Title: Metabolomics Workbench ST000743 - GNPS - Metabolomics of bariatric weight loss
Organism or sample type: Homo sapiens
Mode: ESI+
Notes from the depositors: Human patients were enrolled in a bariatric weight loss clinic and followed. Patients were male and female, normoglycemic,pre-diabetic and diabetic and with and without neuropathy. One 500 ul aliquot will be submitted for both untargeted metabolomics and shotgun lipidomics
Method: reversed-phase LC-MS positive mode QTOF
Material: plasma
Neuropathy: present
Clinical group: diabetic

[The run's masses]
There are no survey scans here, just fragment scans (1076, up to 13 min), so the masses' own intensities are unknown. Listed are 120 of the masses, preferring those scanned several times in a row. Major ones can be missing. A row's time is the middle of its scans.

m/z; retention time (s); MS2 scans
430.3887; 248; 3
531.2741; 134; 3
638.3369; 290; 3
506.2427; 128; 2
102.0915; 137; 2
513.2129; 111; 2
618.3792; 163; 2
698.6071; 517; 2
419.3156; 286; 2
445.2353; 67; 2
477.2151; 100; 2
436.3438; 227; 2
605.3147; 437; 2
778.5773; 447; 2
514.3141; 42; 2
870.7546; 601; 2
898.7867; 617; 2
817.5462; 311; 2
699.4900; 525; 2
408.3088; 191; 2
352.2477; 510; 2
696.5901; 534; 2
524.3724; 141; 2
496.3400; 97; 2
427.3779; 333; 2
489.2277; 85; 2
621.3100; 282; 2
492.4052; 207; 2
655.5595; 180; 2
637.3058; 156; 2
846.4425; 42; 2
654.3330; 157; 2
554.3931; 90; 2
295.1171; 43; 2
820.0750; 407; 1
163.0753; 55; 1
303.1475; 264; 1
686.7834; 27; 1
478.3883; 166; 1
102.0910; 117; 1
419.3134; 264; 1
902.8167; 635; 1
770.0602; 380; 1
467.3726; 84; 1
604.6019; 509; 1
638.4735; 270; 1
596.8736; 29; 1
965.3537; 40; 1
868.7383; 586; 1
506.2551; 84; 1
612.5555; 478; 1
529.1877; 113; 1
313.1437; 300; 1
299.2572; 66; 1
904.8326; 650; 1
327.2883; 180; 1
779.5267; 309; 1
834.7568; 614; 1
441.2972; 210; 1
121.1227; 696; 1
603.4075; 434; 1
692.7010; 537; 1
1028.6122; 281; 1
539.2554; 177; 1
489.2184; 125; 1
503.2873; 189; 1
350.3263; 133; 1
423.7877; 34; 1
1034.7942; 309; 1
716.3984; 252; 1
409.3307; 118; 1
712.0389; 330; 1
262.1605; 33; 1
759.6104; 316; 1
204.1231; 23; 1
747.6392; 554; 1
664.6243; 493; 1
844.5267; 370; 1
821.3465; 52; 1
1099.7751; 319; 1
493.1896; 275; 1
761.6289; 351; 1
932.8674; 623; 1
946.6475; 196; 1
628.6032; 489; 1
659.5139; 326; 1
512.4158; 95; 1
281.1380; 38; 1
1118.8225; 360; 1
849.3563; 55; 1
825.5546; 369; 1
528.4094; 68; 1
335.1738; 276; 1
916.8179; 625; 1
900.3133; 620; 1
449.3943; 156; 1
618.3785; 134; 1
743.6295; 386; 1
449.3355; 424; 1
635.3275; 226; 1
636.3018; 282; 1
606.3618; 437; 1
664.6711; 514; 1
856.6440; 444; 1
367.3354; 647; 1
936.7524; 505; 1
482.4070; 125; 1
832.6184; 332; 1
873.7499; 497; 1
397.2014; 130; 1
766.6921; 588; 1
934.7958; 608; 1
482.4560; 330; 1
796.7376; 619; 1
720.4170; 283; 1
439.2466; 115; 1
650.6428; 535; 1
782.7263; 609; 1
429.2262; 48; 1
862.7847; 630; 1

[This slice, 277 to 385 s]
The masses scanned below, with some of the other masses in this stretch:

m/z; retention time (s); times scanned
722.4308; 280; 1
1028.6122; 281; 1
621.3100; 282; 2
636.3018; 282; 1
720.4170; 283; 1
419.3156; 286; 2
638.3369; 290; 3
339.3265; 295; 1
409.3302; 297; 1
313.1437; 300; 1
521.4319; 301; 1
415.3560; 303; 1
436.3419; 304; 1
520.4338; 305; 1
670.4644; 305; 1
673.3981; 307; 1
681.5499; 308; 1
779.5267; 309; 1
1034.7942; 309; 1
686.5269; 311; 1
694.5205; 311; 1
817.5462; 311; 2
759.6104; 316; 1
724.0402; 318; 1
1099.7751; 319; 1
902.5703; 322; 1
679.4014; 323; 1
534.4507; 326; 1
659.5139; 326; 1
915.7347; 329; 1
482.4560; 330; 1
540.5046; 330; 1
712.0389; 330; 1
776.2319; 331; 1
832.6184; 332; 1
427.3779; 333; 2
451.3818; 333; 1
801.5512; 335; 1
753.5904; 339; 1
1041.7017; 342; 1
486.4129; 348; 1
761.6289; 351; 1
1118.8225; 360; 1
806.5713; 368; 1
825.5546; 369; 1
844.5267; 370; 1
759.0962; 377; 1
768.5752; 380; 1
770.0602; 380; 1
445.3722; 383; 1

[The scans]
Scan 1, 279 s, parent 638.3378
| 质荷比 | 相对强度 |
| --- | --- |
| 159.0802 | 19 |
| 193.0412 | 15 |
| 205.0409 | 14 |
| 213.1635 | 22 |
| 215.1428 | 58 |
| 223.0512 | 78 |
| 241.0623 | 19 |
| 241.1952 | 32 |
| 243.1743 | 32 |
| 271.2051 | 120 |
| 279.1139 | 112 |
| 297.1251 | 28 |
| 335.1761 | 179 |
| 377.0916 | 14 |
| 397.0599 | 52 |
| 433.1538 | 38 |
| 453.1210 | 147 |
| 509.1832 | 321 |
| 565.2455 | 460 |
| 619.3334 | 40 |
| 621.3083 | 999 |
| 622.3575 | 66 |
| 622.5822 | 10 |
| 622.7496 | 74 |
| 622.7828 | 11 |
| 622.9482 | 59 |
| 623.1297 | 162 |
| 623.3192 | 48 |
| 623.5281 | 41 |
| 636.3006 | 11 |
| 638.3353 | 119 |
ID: Tentative composition C33H54NO7P2+. (p = 0.59).
Assigned peaks: 638.3353 C33H54NO7P2+ precursor; 621.3083 C33H51O7P2+ (loss of NH3); 565.2455 C29H43O7P2+ (loss of C4H11N); 509.1832 C25H35O7P2+; 453.1210 C21H27O7P2+; 397.0599 C17H19O7P2+; 279.1139 C15H20O3P+; 271.2051 C19H27O+; 223.0512 C11H12O3P+; 215.1428 C15H19O+
Candidates for C33H50O7P2 [M+NH4]+, with the chance of each: CC(C)(C)c1ccc(OP2OCC3(CO2)COP(=O)(Oc2ccc(C(C)(C)C)cc2C(C)(C)C)OC3)c(C(C)(C)C)c1: 39%; other: 61%

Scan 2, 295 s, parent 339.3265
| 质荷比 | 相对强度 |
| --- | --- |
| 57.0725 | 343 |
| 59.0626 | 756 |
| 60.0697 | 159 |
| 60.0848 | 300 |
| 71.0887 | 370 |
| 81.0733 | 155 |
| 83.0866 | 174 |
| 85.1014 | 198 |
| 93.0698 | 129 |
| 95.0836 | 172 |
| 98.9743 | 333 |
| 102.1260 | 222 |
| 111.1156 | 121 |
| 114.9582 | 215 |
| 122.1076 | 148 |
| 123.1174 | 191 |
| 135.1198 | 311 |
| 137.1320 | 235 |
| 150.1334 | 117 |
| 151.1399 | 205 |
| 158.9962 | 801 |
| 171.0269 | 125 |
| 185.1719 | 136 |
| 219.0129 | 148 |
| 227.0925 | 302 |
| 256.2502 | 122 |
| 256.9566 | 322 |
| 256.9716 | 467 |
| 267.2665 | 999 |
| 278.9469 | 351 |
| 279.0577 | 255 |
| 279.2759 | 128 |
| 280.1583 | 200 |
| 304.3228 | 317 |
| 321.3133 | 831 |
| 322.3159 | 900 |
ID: Fragments with one fitting formula: 137.1320 C10H17+, 123.1174 C9H15+, 111.1156 C8H15+, 93.0698 C7H9+, 85.1014 C6H13+.

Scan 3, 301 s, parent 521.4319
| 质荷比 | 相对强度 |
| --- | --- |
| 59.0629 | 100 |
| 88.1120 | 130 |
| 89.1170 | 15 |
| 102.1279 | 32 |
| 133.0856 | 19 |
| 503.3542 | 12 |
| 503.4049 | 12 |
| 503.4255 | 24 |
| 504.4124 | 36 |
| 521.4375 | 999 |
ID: Fragments with one fitting formula: 102.1279 C6H16N+, 88.1120 C5H14N+.

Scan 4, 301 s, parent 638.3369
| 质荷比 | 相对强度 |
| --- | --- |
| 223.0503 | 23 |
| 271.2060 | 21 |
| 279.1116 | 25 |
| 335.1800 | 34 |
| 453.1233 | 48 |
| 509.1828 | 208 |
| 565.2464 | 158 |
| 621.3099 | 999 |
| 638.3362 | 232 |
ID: Tentative composition C33H54NO7P2+. (p = 0.59).
Assigned peaks: 638.3362 C33H54NO7P2+ precursor; 621.3099 C33H51O7P2+ (loss of NH3); 565.2464 C29H43O7P2+ (loss of C4H11N); 509.1828 C25H35O7P2+; 453.1233 C21H27O7P2+
Candidates for C33H50O7P2 [M+NH4]+, with the chance of each: CC(C)(C)c1ccc(OP2OCC3(CO2)COP(=O)(Oc2ccc(C(C)(C)C)cc2C(C)(C)C)OC3)c(C(C)(C)C)c1: 39%; other: 61%

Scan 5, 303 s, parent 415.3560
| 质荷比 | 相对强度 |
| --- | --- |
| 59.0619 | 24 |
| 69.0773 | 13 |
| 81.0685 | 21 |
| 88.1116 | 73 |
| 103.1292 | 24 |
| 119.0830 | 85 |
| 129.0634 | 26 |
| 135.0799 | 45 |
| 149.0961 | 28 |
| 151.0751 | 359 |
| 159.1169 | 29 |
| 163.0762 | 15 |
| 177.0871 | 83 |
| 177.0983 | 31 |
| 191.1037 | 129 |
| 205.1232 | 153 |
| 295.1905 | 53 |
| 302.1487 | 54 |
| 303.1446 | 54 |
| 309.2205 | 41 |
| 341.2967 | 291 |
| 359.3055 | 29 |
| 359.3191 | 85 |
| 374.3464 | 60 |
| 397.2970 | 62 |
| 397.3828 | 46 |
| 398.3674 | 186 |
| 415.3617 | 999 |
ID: Tentative composition C28H47O2+.

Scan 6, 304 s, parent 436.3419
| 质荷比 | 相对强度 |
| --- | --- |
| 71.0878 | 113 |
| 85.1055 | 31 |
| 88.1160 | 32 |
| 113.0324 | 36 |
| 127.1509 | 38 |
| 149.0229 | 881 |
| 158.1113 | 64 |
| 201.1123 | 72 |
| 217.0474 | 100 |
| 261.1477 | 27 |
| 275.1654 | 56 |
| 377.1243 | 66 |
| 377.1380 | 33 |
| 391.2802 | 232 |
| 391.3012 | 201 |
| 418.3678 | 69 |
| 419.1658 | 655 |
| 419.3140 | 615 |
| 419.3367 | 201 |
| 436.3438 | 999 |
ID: Tentative composition C26H46NO4+. This spectrum alone may not be enough to confirm it. (p = 0.68).
Assigned peaks: 436.3438 C26H46NO4+ precursor; 419.3367 C26H45NO3+•; 419.3140 C26H43O4+ (loss of NH3); 201.1123 C10H17O4+; 149.0229 C8H5O3+

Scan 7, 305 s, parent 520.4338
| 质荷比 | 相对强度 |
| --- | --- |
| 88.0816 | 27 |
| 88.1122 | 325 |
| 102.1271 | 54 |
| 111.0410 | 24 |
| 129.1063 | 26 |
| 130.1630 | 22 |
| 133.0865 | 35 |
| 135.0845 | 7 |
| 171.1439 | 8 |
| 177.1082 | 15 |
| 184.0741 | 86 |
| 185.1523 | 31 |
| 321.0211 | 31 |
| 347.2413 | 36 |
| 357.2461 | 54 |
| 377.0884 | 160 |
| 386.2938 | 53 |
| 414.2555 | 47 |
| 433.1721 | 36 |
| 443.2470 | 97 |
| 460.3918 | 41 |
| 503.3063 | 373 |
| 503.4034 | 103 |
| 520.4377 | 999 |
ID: Fragments with one fitting formula: 133.0865 C6H13O3+, 102.1271 C6H16N+, 88.1122 C5H14N+.

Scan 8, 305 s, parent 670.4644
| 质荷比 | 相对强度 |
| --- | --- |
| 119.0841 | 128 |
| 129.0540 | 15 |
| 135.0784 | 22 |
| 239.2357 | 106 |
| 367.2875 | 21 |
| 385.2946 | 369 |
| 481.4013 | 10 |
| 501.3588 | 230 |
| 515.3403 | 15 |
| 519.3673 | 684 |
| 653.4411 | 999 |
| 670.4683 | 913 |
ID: Tentative composition C40H64NO7+. (p = 0.62).
Assigned peaks: 670.4683 C40H64NO7+ precursor; 653.4411 C40H61O7+ (loss of NH3); 519.3673 C31H51O6+; 501.3588 C31H49O5+; 385.2946 C22H41O5+; 239.2357 C16H31O+

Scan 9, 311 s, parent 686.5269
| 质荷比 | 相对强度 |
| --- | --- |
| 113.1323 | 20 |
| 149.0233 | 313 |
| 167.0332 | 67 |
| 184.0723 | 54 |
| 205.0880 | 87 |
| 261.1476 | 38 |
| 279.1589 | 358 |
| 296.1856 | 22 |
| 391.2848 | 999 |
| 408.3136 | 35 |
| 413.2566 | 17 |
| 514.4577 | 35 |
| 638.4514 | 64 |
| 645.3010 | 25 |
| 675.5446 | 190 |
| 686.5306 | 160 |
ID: Formula candidates: C42H73NO4P+, score 0.09.

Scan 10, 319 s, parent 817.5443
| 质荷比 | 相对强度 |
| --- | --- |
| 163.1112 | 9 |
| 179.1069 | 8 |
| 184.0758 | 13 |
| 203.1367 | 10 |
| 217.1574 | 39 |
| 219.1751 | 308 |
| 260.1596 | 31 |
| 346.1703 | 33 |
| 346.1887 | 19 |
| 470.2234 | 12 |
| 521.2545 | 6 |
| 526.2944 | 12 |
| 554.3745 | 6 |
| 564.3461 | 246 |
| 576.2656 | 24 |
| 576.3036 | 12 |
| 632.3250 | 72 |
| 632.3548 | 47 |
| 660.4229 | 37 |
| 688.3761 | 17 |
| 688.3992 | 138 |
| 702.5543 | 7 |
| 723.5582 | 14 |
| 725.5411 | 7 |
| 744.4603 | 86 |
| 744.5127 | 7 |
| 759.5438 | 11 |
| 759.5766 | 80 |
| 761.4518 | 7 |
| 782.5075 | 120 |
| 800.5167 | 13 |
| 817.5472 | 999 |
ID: C48H73N4O7+; most likely C48H69N3O7 as [M+NH4]+. No structure assigned. (p = 0.72). Likely class: Benzene and substituted derivatives.
Assigned peaks: 817.5472 C48H73N4O7+ precursor; 800.5167 C48H70N3O7+ (loss of NH3); 782.5075 C48H68N3O6+ (loss of H2O + NH3); 744.4603 C44H62N3O7+ (loss of C4H11N); 688.3992 C40H54N3O7+; 660.4229 C41H58NO6+; 632.3548 C38H50NO7+; 564.3461 C33H46N3O5+; 346.1703 C27H22+•; 260.1596 C11H22N3O4+; 219.1751 C15H23O+; 184.0758 C12H10NO+
Candidates for C48H69N3O7 [M+NH4]+, with the chance of each: CC(C)(C)c1cc(Cn2c(=O)n(Cc3cc(C(C)(C)C)c(O)c(C(C)(C)C)c3)c(=O)n(C(O)c3cc(C(C)(C)C)c(O)c(C(C)(C)C)c3)c2=O)cc(C(C)(C)C)c1O (in silico): 12%; CC(C)(C)c1cc(Cn2c(=O)n(Cc3cc(C(C)(C)C)c(O)c(C(C)(C)C)c3)c(=O)n(Cc3cc(C(C)(C)C)c(O)c(C(C)(C)CO)c3)c2=O)cc(C(C)(C)C)c1O (in silico): 4%; other: 84%

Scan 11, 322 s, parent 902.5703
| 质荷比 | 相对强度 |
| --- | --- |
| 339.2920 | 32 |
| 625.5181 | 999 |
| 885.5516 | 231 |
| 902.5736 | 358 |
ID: C47H85NO13P+; most likely C47H81O13P as [M+NH4]+. No structure assigned. (p = 0.82). Likely class: Glycerophospholipids.
Assigned peaks: 902.5736 C47H85NO13P+ precursor; 885.5516 C47H82O13P+ (loss of NH3)

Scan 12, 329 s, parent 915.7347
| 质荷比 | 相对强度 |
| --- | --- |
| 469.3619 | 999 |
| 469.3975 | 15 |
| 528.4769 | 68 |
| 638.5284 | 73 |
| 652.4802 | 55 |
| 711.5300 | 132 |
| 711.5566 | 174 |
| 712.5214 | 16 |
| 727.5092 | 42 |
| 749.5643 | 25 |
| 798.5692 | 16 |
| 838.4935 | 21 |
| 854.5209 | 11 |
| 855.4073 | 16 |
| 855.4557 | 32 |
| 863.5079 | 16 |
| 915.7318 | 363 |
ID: Tentative composition C58H100NaO6+. (p = 0.72).
Assigned peaks: 915.7318 C58H100NaO6+ precursor; 469.3619 C29H50NaO3+

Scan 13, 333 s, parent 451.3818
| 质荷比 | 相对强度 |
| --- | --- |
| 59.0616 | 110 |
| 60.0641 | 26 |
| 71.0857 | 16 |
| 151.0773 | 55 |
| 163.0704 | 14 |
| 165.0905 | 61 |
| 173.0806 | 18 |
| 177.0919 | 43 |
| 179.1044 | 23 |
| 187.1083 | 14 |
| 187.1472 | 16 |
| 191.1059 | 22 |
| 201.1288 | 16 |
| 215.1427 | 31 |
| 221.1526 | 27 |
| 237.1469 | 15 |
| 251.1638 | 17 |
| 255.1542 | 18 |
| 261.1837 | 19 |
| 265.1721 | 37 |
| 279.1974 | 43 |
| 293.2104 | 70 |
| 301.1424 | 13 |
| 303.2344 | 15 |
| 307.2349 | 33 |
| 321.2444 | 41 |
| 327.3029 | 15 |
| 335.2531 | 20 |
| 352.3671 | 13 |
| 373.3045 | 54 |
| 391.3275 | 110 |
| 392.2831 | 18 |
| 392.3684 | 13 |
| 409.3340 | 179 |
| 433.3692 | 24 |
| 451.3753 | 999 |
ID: Neutral losses: H2O to 433.3692, C3H6 to 409.3340. Fragments with one fitting formula: 71.0857 C5H11+.

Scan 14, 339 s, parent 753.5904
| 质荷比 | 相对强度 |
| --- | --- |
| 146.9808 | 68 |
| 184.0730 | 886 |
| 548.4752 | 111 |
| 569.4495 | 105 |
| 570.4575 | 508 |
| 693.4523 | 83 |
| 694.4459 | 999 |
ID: Tentative composition C43H82N2O6P+.

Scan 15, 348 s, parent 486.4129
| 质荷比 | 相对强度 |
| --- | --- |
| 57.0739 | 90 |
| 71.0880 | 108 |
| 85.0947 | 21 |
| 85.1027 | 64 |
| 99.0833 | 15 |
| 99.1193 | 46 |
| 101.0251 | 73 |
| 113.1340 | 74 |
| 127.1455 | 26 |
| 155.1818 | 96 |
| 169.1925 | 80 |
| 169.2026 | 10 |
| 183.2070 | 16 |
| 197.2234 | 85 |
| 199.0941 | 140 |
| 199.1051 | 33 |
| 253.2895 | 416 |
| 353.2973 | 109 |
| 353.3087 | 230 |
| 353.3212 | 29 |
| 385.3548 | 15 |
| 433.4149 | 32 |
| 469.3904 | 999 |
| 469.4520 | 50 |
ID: Formula candidates: C28H56NO5+, score 0.64. The first would be C28H52O5 as [M+NH4]+. If C28H56NO5+: assigned ions: 469.3904 C28H53O5+, 253.2895 C18H37+.

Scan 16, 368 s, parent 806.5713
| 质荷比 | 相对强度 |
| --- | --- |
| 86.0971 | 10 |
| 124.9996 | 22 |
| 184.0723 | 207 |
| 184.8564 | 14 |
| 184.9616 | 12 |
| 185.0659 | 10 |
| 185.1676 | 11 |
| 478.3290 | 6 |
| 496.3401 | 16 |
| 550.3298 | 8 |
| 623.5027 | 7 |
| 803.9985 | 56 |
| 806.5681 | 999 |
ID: Fragments are those of a phosphatidylcholine. Mass fits PC 38:6, C46H80NO8P, as [M+H]+.
Assigned peaks: 806.5681 C46H81NO8P+ precursor; 550.3298 C30H49NO6P+; 184.0723 C5H15NO4P+; 124.9996 C2H6O4P+; 86.0971 C5H12N+

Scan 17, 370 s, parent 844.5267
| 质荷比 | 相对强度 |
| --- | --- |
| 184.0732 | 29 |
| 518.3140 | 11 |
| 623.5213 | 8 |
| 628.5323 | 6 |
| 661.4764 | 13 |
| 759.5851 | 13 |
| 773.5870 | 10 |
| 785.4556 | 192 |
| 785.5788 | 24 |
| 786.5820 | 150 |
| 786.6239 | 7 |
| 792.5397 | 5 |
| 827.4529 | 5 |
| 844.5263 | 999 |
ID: Elutes with scan 16, and the two masses fit one molecule, C46H80NO8P, as [M+H]+ there and [M+K]+ here. Probably PC 38:6, C46H80NO8P, as [M+K]+. Another ion of the same compound would help confirm this. (p = 0.75).
Assigned peaks: 844.5263 C46H80KNO8P+ precursor; 785.4556 C43H71KO8P+ (loss of C3H9N)

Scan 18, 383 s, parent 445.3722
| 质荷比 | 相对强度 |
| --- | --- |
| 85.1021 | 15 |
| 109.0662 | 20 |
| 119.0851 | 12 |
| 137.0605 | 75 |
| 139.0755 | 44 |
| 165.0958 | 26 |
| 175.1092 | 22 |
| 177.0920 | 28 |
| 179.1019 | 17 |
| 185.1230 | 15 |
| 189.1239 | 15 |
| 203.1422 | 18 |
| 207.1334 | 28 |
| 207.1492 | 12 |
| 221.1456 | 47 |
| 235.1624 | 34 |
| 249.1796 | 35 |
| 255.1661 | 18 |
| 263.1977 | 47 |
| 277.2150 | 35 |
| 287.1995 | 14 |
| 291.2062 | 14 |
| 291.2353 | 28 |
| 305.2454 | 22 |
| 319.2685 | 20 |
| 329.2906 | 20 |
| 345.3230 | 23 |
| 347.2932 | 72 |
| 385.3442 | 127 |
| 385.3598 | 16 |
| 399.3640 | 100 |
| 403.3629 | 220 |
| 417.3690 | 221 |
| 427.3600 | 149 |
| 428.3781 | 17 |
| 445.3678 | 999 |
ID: Neutral losses: H2O to 427.3600, C2H2O to 403.3629. Fragments with one fitting formula: 137.0605 C8H9O2+, 119.0851 C9H11+, 85.1021 C6H13+.

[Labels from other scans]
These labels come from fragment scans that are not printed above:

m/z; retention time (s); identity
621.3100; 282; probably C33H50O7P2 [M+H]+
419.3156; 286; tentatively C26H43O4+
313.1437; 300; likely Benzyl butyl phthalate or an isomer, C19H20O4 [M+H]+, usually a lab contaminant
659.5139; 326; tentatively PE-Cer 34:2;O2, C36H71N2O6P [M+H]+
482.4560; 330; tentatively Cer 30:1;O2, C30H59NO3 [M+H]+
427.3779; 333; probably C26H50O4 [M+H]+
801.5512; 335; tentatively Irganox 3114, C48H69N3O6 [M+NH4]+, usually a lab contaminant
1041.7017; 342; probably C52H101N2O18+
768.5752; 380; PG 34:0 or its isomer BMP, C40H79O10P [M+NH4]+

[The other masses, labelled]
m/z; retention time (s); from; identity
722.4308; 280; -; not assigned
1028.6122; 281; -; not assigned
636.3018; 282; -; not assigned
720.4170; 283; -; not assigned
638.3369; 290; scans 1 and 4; tentatively C33H54NO7P2+
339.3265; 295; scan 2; not assigned
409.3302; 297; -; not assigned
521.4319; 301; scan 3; not assigned
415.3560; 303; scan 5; tentatively C28H47O2+
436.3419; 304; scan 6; tentatively C26H46NO4+
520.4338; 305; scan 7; not assigned
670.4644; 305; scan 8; tentatively C40H64NO7+
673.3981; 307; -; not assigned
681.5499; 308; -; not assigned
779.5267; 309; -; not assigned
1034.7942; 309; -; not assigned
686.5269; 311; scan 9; not assigned
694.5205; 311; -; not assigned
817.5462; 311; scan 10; probably C48H69N3O7 [M+NH4]+
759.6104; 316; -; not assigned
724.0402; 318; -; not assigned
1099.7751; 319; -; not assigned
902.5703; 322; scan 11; probably C47H81O13P [M+NH4]+
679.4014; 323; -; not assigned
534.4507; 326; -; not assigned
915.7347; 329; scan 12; tentatively C58H100NaO6+
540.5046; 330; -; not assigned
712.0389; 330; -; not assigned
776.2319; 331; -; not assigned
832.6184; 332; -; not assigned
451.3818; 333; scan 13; not assigned
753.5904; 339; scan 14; tentatively C43H82N2O6P+
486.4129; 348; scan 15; not assigned
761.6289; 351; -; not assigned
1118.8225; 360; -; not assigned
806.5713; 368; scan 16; PC 38:6, C46H80NO8P [M+H]+
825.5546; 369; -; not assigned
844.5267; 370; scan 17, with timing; probably [M+K]+ of the molecule that gives 806.5713 (PC 38:6)
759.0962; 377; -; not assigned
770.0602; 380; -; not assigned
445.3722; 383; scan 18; not assigned

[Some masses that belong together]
- At 368 s, 2 masses probably come from one molecule, PC 38:6 (C46H80NO8P): 806.5713 [M+H]+ and 844.5267 [M+K]+.